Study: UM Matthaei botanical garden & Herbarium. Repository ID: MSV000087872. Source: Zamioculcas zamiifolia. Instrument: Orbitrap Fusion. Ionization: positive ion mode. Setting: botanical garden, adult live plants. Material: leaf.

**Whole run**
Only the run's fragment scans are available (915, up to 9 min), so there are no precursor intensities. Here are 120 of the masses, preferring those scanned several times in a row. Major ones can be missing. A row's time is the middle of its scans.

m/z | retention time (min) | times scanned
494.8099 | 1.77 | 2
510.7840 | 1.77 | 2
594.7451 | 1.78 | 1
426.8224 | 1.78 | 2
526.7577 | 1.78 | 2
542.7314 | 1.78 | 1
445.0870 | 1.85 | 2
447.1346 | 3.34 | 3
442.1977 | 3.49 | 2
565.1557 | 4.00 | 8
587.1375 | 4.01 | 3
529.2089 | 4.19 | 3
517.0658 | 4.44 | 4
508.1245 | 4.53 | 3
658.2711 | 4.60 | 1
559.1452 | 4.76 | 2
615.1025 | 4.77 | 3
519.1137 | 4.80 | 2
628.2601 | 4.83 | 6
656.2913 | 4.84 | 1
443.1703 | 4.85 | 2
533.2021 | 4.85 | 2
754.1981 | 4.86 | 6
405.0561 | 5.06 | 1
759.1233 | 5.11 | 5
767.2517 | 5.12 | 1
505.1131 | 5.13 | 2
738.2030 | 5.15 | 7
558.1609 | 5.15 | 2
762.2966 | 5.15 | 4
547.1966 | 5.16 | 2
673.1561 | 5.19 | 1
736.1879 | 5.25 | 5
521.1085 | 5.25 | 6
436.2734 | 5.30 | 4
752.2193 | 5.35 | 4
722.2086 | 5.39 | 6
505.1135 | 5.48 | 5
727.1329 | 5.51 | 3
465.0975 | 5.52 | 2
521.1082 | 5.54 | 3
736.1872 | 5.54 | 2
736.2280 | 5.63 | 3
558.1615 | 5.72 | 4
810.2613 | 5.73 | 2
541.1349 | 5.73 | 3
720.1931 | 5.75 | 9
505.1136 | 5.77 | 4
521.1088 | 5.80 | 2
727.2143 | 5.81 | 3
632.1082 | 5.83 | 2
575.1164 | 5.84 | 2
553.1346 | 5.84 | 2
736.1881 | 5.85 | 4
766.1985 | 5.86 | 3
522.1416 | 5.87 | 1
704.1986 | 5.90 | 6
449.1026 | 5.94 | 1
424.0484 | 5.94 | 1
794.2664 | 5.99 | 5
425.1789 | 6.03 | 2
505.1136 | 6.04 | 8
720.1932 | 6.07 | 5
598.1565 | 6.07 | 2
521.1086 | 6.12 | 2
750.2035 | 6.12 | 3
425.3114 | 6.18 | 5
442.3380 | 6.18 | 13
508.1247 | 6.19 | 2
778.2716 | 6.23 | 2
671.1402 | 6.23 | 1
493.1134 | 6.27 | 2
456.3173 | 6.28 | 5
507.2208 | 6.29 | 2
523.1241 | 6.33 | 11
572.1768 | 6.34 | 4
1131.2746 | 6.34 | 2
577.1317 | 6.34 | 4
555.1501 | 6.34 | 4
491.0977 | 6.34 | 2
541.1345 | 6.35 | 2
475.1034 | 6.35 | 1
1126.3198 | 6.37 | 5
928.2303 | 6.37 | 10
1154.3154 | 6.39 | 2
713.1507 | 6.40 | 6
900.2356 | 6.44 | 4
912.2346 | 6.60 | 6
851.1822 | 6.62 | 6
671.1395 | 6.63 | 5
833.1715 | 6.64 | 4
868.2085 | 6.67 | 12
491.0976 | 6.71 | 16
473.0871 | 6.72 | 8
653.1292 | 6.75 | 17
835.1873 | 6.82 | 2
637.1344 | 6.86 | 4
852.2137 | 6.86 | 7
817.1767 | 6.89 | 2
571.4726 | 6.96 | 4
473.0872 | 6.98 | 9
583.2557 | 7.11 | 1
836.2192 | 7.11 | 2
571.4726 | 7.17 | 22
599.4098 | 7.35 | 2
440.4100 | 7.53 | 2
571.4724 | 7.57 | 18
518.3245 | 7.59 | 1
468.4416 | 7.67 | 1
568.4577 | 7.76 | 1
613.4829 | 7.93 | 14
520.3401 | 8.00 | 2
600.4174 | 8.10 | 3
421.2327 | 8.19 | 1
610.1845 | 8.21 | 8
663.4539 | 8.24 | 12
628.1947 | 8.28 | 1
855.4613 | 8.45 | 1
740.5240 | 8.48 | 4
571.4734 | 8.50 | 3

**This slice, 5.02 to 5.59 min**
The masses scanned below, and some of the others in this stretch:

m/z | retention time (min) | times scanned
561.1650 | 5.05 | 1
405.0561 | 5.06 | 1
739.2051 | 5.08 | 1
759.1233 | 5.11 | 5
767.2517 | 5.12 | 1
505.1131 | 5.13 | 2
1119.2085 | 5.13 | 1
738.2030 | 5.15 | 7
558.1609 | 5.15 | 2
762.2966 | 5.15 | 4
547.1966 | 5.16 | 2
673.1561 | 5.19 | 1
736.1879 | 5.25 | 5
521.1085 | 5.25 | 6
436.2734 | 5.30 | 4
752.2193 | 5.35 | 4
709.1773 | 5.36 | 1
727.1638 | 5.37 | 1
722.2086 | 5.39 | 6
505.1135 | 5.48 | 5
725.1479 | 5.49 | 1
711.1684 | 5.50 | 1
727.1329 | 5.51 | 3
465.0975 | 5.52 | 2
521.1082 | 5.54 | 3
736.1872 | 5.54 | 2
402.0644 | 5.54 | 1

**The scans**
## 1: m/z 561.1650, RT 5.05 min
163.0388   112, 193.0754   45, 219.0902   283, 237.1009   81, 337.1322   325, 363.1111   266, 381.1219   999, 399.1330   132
Candidate ion formulas, none certain: C29H31NaO8P+, score 0.22.

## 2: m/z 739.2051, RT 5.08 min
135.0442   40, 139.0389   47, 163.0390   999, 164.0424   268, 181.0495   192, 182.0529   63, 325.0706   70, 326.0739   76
Likely formula C36H32O16 ([M+NH4]+, ion C36H36NO16+). What was isolated is the M+1 isotope of that ion.

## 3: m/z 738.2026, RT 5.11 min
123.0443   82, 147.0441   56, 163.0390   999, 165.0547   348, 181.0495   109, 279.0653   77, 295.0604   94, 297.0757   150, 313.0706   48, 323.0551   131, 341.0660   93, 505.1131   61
Likely formula C36H32O16 ([M+NH4]+, ion C36H36NO16+).
Peaks:
- m/z 123.0443 C7H7O2+
- m/z 147.0441 C9H7O2+
- m/z 163.0390 C9H7O3+
- m/z 165.0547 C9H9O3+
- m/z 181.0495 C9H9O4+
- m/z 279.0653 C17H11O4+
- m/z 295.0604 C17H11O5+
- m/z 297.0757 C17H13O5+
- m/z 313.0706 C17H13O6+
- m/z 323.0551 C18H11O6+
- m/z 341.0660 C18H13O7+
- m/z 505.1131 C27H21O10+
Chance of each structure for C36H32O16 [M+NH4]+:
- COOC(Cc1ccc(O)c(O)c1)OC(=O)C=Cc1ccc(O)c2c1C(C(=O)OC(Cc1ccc(O)c(O)c1)C(=O)O)C(c1ccc(O)c(O)c1)O2 (5%)
- Sagerinic acid, O=C(O)C(Cc1ccc(O)c(O)c1)OC(=O)C1C(C(=O)OC(Cc2ccc(O)c(O)c2)C(=O)O)C(c2ccc(O)c(O)c2)C1c1ccc(O)c(O)c1 (5%)
- O=C(C=Cc1ccc(O)c2c1C(C(=O)OC(Cc1ccc(O)c(O)c1)C(=O)O)C(c1ccc(O)c(O)c1)O2)OC(Cc1ccc(O)c(O)c1)OCO (4%)
- not listed (86%)

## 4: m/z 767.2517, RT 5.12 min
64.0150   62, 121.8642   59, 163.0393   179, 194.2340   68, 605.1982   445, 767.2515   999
Likely formula C37H44O16 ([M+Na]+, ion C37H44NaO16+). Class: 2-arylbenzofuran flavonoids. A better scan would help confirm this.
Peaks:
- m/z 163.0393 C9H7O3+
- m/z 605.1982 C31H34NaO11+
- m/z 767.2515 C37H44NaO16+ precursor

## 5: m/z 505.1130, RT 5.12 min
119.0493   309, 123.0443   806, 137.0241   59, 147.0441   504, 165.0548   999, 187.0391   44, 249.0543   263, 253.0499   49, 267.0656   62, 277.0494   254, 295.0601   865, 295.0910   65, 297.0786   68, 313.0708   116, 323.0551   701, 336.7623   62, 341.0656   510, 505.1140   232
Likely formula C27H20O10 ([M+H]+, ion C27H21O10+).
Peaks:
- m/z 119.0493 C8H7O+
- m/z 123.0443 C7H7O2+
- m/z 137.0241 C7H5O3+
- m/z 147.0441 C9H7O2+
- m/z 165.0548 C9H9O3+
- m/z 187.0391 C11H7O3+
- m/z 249.0543 C16H9O3+
- m/z 253.0499 C15H9O4+
- m/z 267.0656 C16H11O4+
- m/z 277.0494 C17H9O4+
- m/z 295.0601 C17H11O5+
- m/z 313.0708 C17H13O6+
- m/z 323.0551 C18H11O6+
- m/z 341.0656 C18H13O7+
- m/z 505.1140 C27H21O10+ precursor

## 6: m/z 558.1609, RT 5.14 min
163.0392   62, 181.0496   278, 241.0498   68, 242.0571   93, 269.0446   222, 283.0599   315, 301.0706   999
Likely formula C27H24O12 ([M+NH4]+, ion C27H28NO12+).
Peaks:
- m/z 163.0392 C9H7O3+
- m/z 181.0496 C9H9O4+
- m/z 241.0498 C14H9O4+
- m/z 269.0446 C15H9O5+
- m/z 283.0599 C16H11O5+
- m/z 301.0706 C16H13O6+

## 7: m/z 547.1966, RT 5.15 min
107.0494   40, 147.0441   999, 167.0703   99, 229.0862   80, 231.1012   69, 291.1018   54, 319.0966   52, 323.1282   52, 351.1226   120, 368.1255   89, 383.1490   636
Likely formula C31H30O9 ([M+H]+, ion C31H31O9+).
Peaks:
- m/z 107.0494 C7H7O+
- m/z 147.0441 C9H7O2+
- m/z 167.0703 C9H11O3+
- m/z 229.0862 C14H13O3+
- m/z 231.1012 C14H15O3+
- m/z 291.1018 C19H15O3+
- m/z 319.0966 C20H15O4+
- m/z 323.1282 C20H19O4+
- m/z 351.1226 C21H19O5+
- m/z 383.1490 C22H23O6+

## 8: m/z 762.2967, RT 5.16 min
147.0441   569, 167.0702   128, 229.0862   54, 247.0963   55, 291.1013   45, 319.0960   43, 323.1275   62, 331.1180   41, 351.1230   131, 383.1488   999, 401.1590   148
Elutes with scan 4, and together they fit one molecule, C37H44O16, as [M+Na]+ there and [M+NH4]+ here. The ion is then C37H48NO16+.
Peaks:
- m/z 147.0441 C9H7O2+
- m/z 167.0702 C9H11O3+
- m/z 229.0862 C14H13O3+
- m/z 247.0963 C14H15O4+
- m/z 291.1013 C19H15O3+
- m/z 319.0960 C20H15O4+
- m/z 323.1275 C20H19O4+
- m/z 331.1180 C18H19O6+
- m/z 351.1230 C21H19O5+
- m/z 383.1488 C22H23O6+
- m/z 401.1590 C22H25O7+

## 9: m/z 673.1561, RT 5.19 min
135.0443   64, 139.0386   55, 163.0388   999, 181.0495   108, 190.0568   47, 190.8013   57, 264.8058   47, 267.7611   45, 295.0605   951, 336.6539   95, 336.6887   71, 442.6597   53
Candidate ion formulas, none certain: C35H29O14+, score 0.58. The first would be C35H28O14 as [M+H]+. Assuming C35H29O14+: peaks explained: 295.0605 C17H11O5+, 181.0495 C9H9O4+, 163.0388 C9H7O3+, 139.0386 C7H7O3+, 135.0443 C8H7O2+.

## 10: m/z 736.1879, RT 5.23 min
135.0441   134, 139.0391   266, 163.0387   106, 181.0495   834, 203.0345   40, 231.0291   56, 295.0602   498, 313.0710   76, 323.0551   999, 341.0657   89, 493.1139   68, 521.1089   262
Salvianolic acid B, C36H30O16, [M+NH4]+, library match (level 2). SMILES O=C(C=Cc1ccc(O)c2c1C(C(=O)OC(Cc1ccc(O)c(O)c1)C(=O)O)C(c1ccc(O)c(O)c1)O2)OC(Cc1ccc(O)c(O)c1)C(=O)O.
Peaks:
- m/z 135.0441 C8H7O2+
- m/z 139.0391 C7H7O3+
- m/z 163.0387 C9H7O3+ caffeoyl acylium
- m/z 181.0495 C9H9O4+ from *C(Cc1ccc(O)c(O)c1)C(=O)O
- m/z 295.0602 C17H11O5+
- m/z 323.0551 C18H11O6+
- m/z 341.0657 C18H13O7+
- m/z 521.1089 C27H21O11+

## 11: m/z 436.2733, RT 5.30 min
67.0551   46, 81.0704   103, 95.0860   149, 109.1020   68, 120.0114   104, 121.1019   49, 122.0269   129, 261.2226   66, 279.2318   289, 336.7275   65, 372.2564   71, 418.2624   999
Tentative composition C21H42NO6S+.
Peaks:
- m/z 67.0551 C5H7+
- m/z 81.0704 C6H9+
- m/z 95.0860 C7H11+
- m/z 109.1020 C8H13+
- m/z 120.0114 C3H6NO2S+
- m/z 121.1019 C9H13+
- m/z 122.0269 C3H8NO2S+
- m/z 261.2226 C18H29O+
- m/z 279.2318 C18H31O2+
- m/z 372.2564 C20H38NO3S+ loss of CH2O2 + H2O
- m/z 418.2624 C21H40NO5S+ loss of H2O

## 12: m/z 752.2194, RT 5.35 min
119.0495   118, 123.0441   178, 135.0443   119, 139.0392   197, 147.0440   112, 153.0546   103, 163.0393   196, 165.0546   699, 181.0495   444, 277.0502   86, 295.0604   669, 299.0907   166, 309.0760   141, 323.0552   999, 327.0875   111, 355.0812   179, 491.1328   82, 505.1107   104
Likely formula C37H34O16 ([M+NH4]+, ion C37H38NO16+).
Peaks:
- m/z 119.0495 C8H7O+
- m/z 123.0441 C7H7O2+
- m/z 135.0443 C8H7O2+
- m/z 139.0392 C7H7O3+
- m/z 147.0440 C9H7O2+
- m/z 153.0546 C8H9O3+
- m/z 163.0393 C9H7O3+
- m/z 165.0546 C9H9O3+
- m/z 181.0495 C9H9O4+
- m/z 277.0502 C17H9O4+
- m/z 295.0604 C17H11O5+
- m/z 299.0907 C17H15O5+
- m/z 309.0760 C18H13O5+
- m/z 323.0552 C18H11O6+
- m/z 327.0875 C18H15O6+
- m/z 355.0812 C19H15O7+
- m/z 491.1328 C27H23O9+

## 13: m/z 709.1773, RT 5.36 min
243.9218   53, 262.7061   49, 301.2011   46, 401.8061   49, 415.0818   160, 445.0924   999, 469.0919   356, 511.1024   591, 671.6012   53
Candidate ion formulas, none certain: C35H33O16+, score 0.80. The first would be C35H32O16 as [M+H]+. Assuming C35H33O16+: assigned product ions: 511.1024 C29H19O9+, 469.0919 C27H17O8+, 445.0924 C25H17O8+, 415.0818 C24H15O7+.

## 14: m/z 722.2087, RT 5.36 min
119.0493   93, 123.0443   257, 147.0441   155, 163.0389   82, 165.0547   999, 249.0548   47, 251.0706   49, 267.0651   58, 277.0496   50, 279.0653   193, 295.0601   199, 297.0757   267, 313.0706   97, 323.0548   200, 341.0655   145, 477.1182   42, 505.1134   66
Likely formula C36H32O15 ([M+NH4]+, ion C36H36NO15+).
Peaks:
- m/z 119.0493 C8H7O+
- m/z 123.0443 C7H7O2+
- m/z 147.0441 C9H7O2+
- m/z 163.0389 C9H7O3+
- m/z 165.0547 C9H9O3+
- m/z 249.0548 C16H9O3+
- m/z 251.0706 C16H11O3+
- m/z 267.0651 C16H11O4+
- m/z 277.0496 C17H9O4+
- m/z 279.0653 C17H11O4+
- m/z 295.0601 C17H11O5+
- m/z 297.0757 C17H13O5+
- m/z 313.0706 C17H13O6+
- m/z 323.0548 C18H11O6+
- m/z 341.0655 C18H13O7+
- m/z 477.1182 C26H21O9+
- m/z 505.1134 C27H21O10+

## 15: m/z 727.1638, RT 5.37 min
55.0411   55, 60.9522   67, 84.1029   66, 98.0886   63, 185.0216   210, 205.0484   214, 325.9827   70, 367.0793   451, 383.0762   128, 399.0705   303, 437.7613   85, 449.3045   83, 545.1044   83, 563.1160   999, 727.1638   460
Elutes with scan 14, and together they fit one molecule, C36H32O15, as [M+NH4]+ there and [M+Na]+ here. The ion is then C36H32NaO15+.
Peaks:
- m/z 185.0216 C9H6NaO3+
- m/z 367.0793 C18H16NaO7+
- m/z 383.0762 C20H15O8+
- m/z 545.1044 C27H22NaO11+
- m/z 727.1638 C36H32NaO15+ precursor

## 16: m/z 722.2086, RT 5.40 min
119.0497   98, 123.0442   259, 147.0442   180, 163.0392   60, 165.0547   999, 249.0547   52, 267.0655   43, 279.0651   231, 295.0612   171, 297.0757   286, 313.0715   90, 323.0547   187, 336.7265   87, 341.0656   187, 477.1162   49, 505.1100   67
Likely formula C36H32O15 ([M+NH4]+, ion C36H36NO15+).
Peaks:
- m/z 119.0497 C8H7O+
- m/z 123.0442 C7H7O2+
- m/z 147.0442 C9H7O2+
- m/z 163.0392 C9H7O3+
- m/z 165.0547 C9H9O3+
- m/z 249.0547 C16H9O3+
- m/z 267.0655 C16H11O4+
- m/z 279.0651 C17H11O4+
- m/z 295.0612 C17H11O5+
- m/z 297.0757 C17H13O5+
- m/z 313.0715 C17H13O6+
- m/z 323.0547 C18H11O6+
- m/z 341.0656 C18H13O7+
- m/z 477.1162 C26H21O9+

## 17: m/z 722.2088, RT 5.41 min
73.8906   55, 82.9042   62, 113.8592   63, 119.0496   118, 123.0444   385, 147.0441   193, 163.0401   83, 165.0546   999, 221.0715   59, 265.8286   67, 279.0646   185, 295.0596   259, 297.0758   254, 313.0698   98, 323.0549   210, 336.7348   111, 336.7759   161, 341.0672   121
Likely formula C36H32O15 ([M+NH4]+, ion C36H36NO15+).
Peaks:
- m/z 119.0496 C8H7O+
- m/z 123.0444 C7H7O2+
- m/z 147.0441 C9H7O2+
- m/z 165.0546 C9H9O3+
- m/z 279.0646 C17H11O4+
- m/z 295.0596 C17H11O5+
- m/z 297.0758 C17H13O5+
- m/z 313.0698 C17H13O6+
- m/z 323.0549 C18H11O6+
- m/z 341.0672 C18H13O7+

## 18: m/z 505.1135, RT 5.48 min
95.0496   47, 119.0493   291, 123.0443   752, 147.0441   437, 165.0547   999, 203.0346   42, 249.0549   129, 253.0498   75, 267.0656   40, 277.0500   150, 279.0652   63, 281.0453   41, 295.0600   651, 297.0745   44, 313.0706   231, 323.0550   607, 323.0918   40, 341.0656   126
Ion formula C27H21O10+; adduct and structure open. Possibly formed in the source.
Peaks:
- m/z 95.0496 C6H7O+
- m/z 119.0493 C8H7O+
- m/z 123.0443 C7H7O2+
- m/z 147.0441 C9H7O2+
- m/z 165.0547 C9H9O3+
- m/z 203.0346 C11H7O4+
- m/z 249.0549 C16H9O3+
- m/z 253.0498 C15H9O4+
- m/z 267.0656 C16H11O4+
- m/z 277.0500 C17H9O4+
- m/z 279.0652 C17H11O4+
- m/z 281.0453 C16H9O5+
- m/z 295.0600 C17H11O5+
- m/z 313.0706 C17H13O6+
- m/z 323.0550 C18H11O6+
- m/z 323.0918 C19H15O5+
- m/z 341.0656 C18H13O7+

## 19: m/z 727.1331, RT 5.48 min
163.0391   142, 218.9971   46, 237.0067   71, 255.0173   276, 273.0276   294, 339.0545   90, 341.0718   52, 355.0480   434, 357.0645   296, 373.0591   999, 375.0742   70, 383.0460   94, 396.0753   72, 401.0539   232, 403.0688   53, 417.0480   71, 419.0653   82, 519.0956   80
Formula only (level 4): C22H34N2O23S, [M+H]+.
Peaks:
- m/z 163.0391 C9H7O3+
- m/z 218.9971 C7H7O6S+
- m/z 237.0067 C7H9O7S+
- m/z 255.0173 C7H11O8S+
- m/z 273.0276 C7H13O9S+
- m/z 341.0718 C11H17O12+
- m/z 375.0742 C15H19O9S+
- m/z 383.0460 C12H15O14+
- m/z 396.0753 C17H18NO8S+
- m/z 401.0539 C7H17N2O17+
- m/z 417.0480 C7H17N2O18+

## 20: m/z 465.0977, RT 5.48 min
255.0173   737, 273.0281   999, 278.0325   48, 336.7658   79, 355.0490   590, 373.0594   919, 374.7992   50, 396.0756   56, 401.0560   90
Candidate ion formulas, none certain: C20H21N2O9S+, score 0.13.

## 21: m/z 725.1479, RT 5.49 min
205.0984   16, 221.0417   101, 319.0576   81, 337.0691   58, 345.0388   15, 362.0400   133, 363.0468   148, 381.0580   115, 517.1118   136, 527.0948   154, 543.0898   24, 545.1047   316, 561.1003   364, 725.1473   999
Tentatively O=C(C=Cc1ccc(O)c2c1C(C(=O)OC(Cc1ccc(O)cc1)C(=O)O)C(c1ccc(O)c(O)c1)O2)OC(Cc1ccc(O)c(O)c1)C(=O)O or a related isomer (C36H30O15, [M+Na]+).
Peaks:
- m/z 221.0417 C9H10NaO5+
- m/z 319.0576 C17H12NaO5+
- m/z 337.0691 C17H14NaO6+
- m/z 362.0400 C18H11NaO7+•
- m/z 363.0468 C18H12NaO7+
- m/z 381.0580 C18H14NaO8+
- m/z 527.0948 C27H20NaO10+
- m/z 543.0898 C27H20NaO11+
- m/z 545.1047 C27H22NaO11+
- m/z 561.1003 C27H22NaO12+
- m/z 725.1473 C36H30NaO15+ precursor
Chance of each structure for C36H30O15 [M+Na]+:
- O=C(C=Cc1ccc(O)c2c1C(C(=O)OC(Cc1ccc(O)cc1)C(=O)O)C(c1ccc(O)c(O)c1)O2)OC(Cc1ccc(O)c(O)c1)C(=O)O (35%)
- O=C(C=Cc1ccc(O)c2c1C(C(=O)OC(Cc1ccc(O)c(O)c1)C(=O)O)C(c1ccc(O)c(O)c1)O2)OC(Cc1ccc(O)cc1)C(=O)O (in silico) (3%)
- not listed (62%)

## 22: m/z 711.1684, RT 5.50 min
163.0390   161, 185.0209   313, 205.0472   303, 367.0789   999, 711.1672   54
Tentative composition C36H32NaO14+.
Peaks:
- m/z 163.0390 C9H7O3+
- m/z 185.0209 C9H6NaO3+
- m/z 205.0472 C9H10NaO4+
- m/z 367.0789 C18H16NaO7+
- m/z 711.1672 C36H32NaO14+ precursor

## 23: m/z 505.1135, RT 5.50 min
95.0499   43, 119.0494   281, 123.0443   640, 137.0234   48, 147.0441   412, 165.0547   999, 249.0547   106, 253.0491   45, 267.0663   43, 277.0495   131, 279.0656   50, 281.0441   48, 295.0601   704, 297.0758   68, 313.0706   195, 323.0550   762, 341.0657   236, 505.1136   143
Ion formula C27H21O10+; adduct and structure open. Possibly formed in the source.
Peaks:
- m/z 95.0499 C6H7O+
- m/z 119.0494 C8H7O+
- m/z 123.0443 C7H7O2+
- m/z 137.0234 C7H5O3+
- m/z 147.0441 C9H7O2+
- m/z 165.0547 C9H9O3+
- m/z 249.0547 C16H9O3+
- m/z 253.0491 C15H9O4+
- m/z 267.0663 C16H11O4+
- m/z 277.0495 C17H9O4+
- m/z 279.0656 C17H11O4+
- m/z 281.0441 C16H9O5+
- m/z 295.0601 C17H11O5+
- m/z 297.0758 C17H13O5+
- m/z 313.0706 C17H13O6+
- m/z 323.0550 C18H11O6+
- m/z 341.0657 C18H13O7+
- m/z 505.1136 C27H21O10+ precursor

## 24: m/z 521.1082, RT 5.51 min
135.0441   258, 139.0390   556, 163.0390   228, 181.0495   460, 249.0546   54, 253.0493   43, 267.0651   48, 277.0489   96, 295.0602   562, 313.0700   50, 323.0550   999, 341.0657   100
Likely formula C27H20O11 ([M+H]+, ion C27H21O11+).
Peaks:
- m/z 135.0441 C8H7O2+
- m/z 139.0390 C7H7O3+
- m/z 163.0390 C9H7O3+
- m/z 181.0495 C9H9O4+
- m/z 249.0546 C16H9O3+
- m/z 253.0493 C15H9O4+
- m/z 267.0651 C16H11O4+
- m/z 277.0489 C17H9O4+
- m/z 295.0602 C17H11O5+
- m/z 313.0700 C17H13O6+
- m/z 323.0550 C18H11O6+
- m/z 341.0657 C18H13O7+
Chance of each structure for C27H22O12 [M+H-H2O]+:
- Lithospermic acid, O=C(C=Cc1ccc(O)c2c1C(C(=O)O)C(c1ccc(O)c(O)c1)O2)OC(Cc1ccc(O)c(O)c1)C(=O)O (9%)
- O=C(O)C=Cc1ccc(O)c2c1C(C(=O)OC(Cc1ccc(O)c(O)c1)C(=O)O)C(c1ccc(O)c(O)c1)O2 (8%)
- not listed (83%)

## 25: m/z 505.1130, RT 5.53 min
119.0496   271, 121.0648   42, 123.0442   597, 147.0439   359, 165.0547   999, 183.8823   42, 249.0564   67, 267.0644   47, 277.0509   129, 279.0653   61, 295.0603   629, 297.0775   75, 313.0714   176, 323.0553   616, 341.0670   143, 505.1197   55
Ion formula C27H21O10+; adduct and structure open. Possibly formed in the source.
Peaks:
- m/z 119.0496 C8H7O+
- m/z 121.0648 C8H9O+
- m/z 123.0442 C7H7O2+
- m/z 147.0439 C9H7O2+
- m/z 165.0547 C9H9O3+
- m/z 267.0644 C16H11O4+
- m/z 277.0509 C17H9O4+
- m/z 279.0653 C17H11O4+
- m/z 295.0603 C17H11O5+
- m/z 297.0775 C17H13O5+
- m/z 313.0714 C17H13O6+
- m/z 323.0553 C18H11O6+
- m/z 341.0670 C18H13O7+

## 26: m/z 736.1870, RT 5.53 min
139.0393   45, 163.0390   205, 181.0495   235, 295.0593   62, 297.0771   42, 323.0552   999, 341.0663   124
Level 3: C36H30O16 | [M+NH4]+ | Salvianolic acid B or isomer | O=C(C=Cc1ccc(O)c2c1C(C(=O)OC(Cc1ccc(O)c(O)c1)C(=O)O)C(c1ccc(O)c(O)c1)O2)OC(Cc1ccc(O)c(O)c1)C(=O)O. Compound class: 2-arylbenzofuran flavonoids.
Peaks:
- m/z 139.0393 C7H7O3+
- m/z 163.0390 C9H7O3+
- m/z 181.0495 C9H9O4+
- m/z 295.0593 C17H11O5+
- m/z 323.0552 C18H11O6+
- m/z 341.0663 C18H13O7+

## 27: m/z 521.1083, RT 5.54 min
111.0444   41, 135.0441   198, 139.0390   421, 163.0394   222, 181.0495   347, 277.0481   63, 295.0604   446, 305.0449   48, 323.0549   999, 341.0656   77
Likely formula C27H20O11 ([M+H]+, ion C27H21O11+).
Peaks:
- m/z 111.0444 C6H7O2+
- m/z 135.0441 C8H7O2+
- m/z 139.0390 C7H7O3+
- m/z 163.0394 C9H7O3+
- m/z 181.0495 C9H9O4+
- m/z 295.0604 C17H11O5+
- m/z 323.0549 C18H11O6+
- m/z 341.0656 C18H13O7+
Chance of each structure for C27H22O12 [M+H-H2O]+:
- Lithospermic acid, O=C(C=Cc1ccc(O)c2c1C(C(=O)O)C(c1ccc(O)c(O)c1)O2)OC(Cc1ccc(O)c(O)c1)C(=O)O (9%)
- O=C(O)C=Cc1ccc(O)c2c1C(C(=O)OC(Cc1ccc(O)c(O)c1)C(=O)O)C(c1ccc(O)c(O)c1)O2 (8%)
- not listed (83%)

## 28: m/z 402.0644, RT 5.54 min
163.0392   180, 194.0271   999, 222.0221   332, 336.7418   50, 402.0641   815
Likely formula C19H15NO7S ([M+H]+, ion C19H16NO7S+).
Peaks:
- m/z 163.0392 C9H7O3+
- m/z 194.0271 C9H8NO2S+
- m/z 222.0221 C10H8NO3S+
- m/z 402.0641 C19H16NO7S+ precursor

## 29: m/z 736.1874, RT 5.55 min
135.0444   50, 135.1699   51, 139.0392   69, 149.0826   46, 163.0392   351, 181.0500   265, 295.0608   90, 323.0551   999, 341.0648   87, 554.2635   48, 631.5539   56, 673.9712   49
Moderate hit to Salvianolic acid B, O=C(C=Cc1ccc(O)c2c1C(C(=O)OC(Cc1ccc(O)c(O)c1)C(=O)O)C(c1ccc(O)c(O)c1)O2)OC(Cc1ccc(O)c(O)c1)C(=O)O; C36H30O16 as [M+NH4]+. The formula is firmer than the structure. Class: Phenylpropanoids and polyketides / 2-arylbenzofuran flavonoids.
Peaks:
- m/z 135.0444 C8H7O2+
- m/z 139.0392 C7H7O3+
- m/z 163.0392 C9H7O3+
- m/z 181.0500 C9H9O4+
- m/z 295.0608 C17H11O5+
- m/z 323.0551 C18H11O6+
- m/z 341.0648 C18H13O7+

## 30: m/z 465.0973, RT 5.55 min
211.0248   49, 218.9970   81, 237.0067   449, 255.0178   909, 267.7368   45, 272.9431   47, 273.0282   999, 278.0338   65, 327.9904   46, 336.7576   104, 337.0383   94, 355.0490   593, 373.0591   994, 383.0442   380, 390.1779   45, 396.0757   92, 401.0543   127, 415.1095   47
Candidate ion formulas, none certain: C20H21N2O9S+, score 0.12.

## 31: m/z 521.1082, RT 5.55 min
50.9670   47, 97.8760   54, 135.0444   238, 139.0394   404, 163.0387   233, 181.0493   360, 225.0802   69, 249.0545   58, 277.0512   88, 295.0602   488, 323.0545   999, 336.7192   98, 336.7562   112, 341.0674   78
Likely formula C27H20O11 ([M+H]+, ion C27H21O11+).
Peaks:
- m/z 135.0444 C8H7O2+
- m/z 139.0394 C7H7O3+
- m/z 163.0387 C9H7O3+
- m/z 181.0493 C9H9O4+
- m/z 249.0545 C16H9O3+
- m/z 277.0512 C17H9O4+
- m/z 295.0602 C17H11O5+
- m/z 323.0545 C18H11O6+
- m/z 341.0674 C18H13O7+
Chance of each structure for C27H22O12 [M+H-H2O]+:
- Lithospermic acid, O=C(C=Cc1ccc(O)c2c1C(C(=O)O)C(c1ccc(O)c(O)c1)O2)OC(Cc1ccc(O)c(O)c1)C(=O)O (9%)
- O=C(O)C=Cc1ccc(O)c2c1C(C(=O)OC(Cc1ccc(O)c(O)c1)C(=O)O)C(c1ccc(O)c(O)c1)O2 (8%)
- not listed (83%)

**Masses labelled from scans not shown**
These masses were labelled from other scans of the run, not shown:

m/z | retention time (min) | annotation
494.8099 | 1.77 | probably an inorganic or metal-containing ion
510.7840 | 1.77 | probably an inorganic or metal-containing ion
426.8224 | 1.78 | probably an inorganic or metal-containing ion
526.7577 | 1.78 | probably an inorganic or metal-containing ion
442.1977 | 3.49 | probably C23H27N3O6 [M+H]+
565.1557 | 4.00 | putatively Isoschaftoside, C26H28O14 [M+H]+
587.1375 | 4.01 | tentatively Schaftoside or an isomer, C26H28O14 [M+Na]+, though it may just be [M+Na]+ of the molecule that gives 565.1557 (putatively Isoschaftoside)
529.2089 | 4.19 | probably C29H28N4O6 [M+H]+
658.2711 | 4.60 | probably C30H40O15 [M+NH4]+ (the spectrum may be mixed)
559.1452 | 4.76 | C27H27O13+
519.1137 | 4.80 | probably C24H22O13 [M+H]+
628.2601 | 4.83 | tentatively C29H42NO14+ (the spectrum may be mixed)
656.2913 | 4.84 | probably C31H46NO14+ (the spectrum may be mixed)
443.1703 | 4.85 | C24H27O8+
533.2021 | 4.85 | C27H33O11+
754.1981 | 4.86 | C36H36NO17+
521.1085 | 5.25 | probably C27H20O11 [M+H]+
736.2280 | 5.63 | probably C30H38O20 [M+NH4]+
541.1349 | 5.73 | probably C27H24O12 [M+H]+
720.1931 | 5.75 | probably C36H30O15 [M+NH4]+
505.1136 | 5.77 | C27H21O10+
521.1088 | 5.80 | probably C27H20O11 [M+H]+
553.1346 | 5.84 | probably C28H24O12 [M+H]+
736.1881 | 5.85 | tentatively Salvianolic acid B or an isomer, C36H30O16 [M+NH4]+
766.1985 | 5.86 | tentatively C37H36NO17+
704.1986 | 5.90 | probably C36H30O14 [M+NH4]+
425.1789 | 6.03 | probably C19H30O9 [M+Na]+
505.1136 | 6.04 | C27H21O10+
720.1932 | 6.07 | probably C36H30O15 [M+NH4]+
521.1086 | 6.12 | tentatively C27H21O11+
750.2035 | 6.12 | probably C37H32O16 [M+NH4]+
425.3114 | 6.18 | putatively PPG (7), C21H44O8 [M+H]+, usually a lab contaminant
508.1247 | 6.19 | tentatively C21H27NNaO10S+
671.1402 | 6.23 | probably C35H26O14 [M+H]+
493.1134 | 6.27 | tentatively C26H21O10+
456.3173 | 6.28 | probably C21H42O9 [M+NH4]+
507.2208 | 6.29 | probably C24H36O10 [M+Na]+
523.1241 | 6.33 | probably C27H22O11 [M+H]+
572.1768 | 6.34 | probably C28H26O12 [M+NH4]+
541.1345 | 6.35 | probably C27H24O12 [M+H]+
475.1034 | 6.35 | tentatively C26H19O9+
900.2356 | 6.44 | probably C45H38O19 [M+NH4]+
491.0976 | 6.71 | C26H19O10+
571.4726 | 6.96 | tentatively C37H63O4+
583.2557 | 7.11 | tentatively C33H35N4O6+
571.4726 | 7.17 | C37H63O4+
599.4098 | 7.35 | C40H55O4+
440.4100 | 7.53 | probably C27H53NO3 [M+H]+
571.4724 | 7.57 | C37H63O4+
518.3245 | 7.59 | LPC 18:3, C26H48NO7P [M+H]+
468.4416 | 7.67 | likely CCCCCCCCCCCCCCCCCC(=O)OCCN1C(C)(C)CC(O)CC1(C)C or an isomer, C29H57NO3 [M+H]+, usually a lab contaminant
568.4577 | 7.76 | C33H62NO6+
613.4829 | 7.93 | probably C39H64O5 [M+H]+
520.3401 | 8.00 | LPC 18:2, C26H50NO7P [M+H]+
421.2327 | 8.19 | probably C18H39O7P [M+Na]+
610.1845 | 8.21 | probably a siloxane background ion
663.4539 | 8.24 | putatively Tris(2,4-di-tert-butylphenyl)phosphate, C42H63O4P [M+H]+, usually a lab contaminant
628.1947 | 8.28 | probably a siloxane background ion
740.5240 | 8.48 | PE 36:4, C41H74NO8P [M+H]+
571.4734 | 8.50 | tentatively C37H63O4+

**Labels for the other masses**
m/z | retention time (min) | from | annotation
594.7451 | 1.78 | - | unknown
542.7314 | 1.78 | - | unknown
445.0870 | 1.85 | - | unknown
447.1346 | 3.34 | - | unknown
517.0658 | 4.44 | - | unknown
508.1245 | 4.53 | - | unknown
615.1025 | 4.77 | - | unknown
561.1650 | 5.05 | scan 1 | unknown
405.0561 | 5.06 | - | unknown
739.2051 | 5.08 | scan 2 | perhaps an isotope peak of C36H36NO16+
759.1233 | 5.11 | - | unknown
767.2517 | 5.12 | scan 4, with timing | probably [M+Na]+ of the molecule that gives 762.2966 (C37H44O16)
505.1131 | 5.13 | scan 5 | probably C27H20O10 [M+H]+
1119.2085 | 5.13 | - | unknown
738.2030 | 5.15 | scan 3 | probably C36H32O16 [M+NH4]+
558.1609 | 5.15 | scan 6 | probably C27H24O12 [M+NH4]+
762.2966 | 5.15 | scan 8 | probably C37H44O16 [M+NH4]+
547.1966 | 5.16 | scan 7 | probably C31H30O9 [M+H]+
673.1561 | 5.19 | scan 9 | unknown
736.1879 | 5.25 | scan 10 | putatively Salvianolic acid B, C36H30O16 [M+NH4]+
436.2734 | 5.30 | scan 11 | tentatively C21H42NO6S+
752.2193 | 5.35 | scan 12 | probably C37H34O16 [M+NH4]+
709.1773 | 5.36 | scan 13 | unknown
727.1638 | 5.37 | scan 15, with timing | probably [M+Na]+ of the molecule that gives 722.2086 (C36H32O15)
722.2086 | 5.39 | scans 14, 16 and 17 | probably C36H32O15 [M+NH4]+
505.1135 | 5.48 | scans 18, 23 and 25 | C27H21O10+
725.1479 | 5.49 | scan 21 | tentatively O=C(C=Cc1ccc(O)c2c1C(C(=O)OC(Cc1ccc(O)cc1)C(=O)O)C(c1ccc(O)c(O)c1)O2)OC(Cc1ccc(O)c(O)c1)C(=O)O or an isomer, C36H30O15 [M+Na]+
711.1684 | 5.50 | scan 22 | tentatively C36H32NaO14+
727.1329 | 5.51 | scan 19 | probably C22H34N2O23S [M+H]+
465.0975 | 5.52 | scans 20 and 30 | unknown
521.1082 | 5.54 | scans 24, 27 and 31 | probably C27H20O11 [M+H]+
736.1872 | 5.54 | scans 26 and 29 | tentatively Salvianolic acid B or an isomer, C36H30O16 [M+NH4]+
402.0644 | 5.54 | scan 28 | probably C19H15NO7S [M+H]+
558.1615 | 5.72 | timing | probably [M+NH4]+ of the molecule that gives 541.1349 (C27H24O12)
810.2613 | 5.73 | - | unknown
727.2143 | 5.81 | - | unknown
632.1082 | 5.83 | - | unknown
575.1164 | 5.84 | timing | probably [M+Na]+ of the molecule that gives 553.1346 (C28H24O12)
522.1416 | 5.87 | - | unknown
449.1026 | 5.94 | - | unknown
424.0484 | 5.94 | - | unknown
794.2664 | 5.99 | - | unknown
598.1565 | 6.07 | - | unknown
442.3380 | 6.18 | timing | probably [M+NH4]+ of the molecule that gives 425.3114 (putatively PPG (7)), usually a lab contaminant
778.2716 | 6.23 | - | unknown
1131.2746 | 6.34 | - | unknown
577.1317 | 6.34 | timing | probably [M+Na]+ of the molecule that gives 572.1768 (C28H26O12)
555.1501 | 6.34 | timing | probably [M+H]+ of the molecule that gives 572.1768 (C28H26O12)
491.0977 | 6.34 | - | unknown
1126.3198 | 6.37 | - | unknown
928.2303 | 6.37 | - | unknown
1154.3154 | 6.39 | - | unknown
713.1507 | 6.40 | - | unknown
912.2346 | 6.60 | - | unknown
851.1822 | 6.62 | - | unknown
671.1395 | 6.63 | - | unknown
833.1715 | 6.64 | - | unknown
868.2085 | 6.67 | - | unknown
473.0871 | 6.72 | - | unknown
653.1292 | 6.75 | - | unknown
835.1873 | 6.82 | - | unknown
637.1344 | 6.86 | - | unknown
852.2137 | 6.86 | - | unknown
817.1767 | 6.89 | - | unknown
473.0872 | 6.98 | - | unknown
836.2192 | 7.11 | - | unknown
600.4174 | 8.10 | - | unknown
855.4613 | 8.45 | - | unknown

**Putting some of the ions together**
- At 5.15 min, 2 masses probably come from one molecule, C37H44O16: 762.2966 [M+NH4]+ and 767.2517 [M+Na]+.
- At 5.39 min, 2 masses probably come from one molecule, C36H32O15: 722.2086 [M+NH4]+ and 727.1638 [M+Na]+.
- At 5.73 min, 2 masses probably come from one molecule, C27H24O12: 541.1349 [M+H]+ and 558.1615 [M+NH4]+.
- At 5.84 min, 2 masses probably come from one molecule, C28H24O12: 553.1346 [M+H]+ and 575.1164 [M+Na]+.
- At 6.18 min, 2 masses probably come from one molecule, putatively PPG (7) (C21H44O8), usually a lab contaminant: 425.3114 [M+H]+ and 442.3380 [M+NH4]+.
- At 6.34 min, 3 masses probably come from one molecule, C28H26O12: 572.1768 [M+NH4]+, 555.1501 [M+H]+ and 577.1317 [M+Na]+.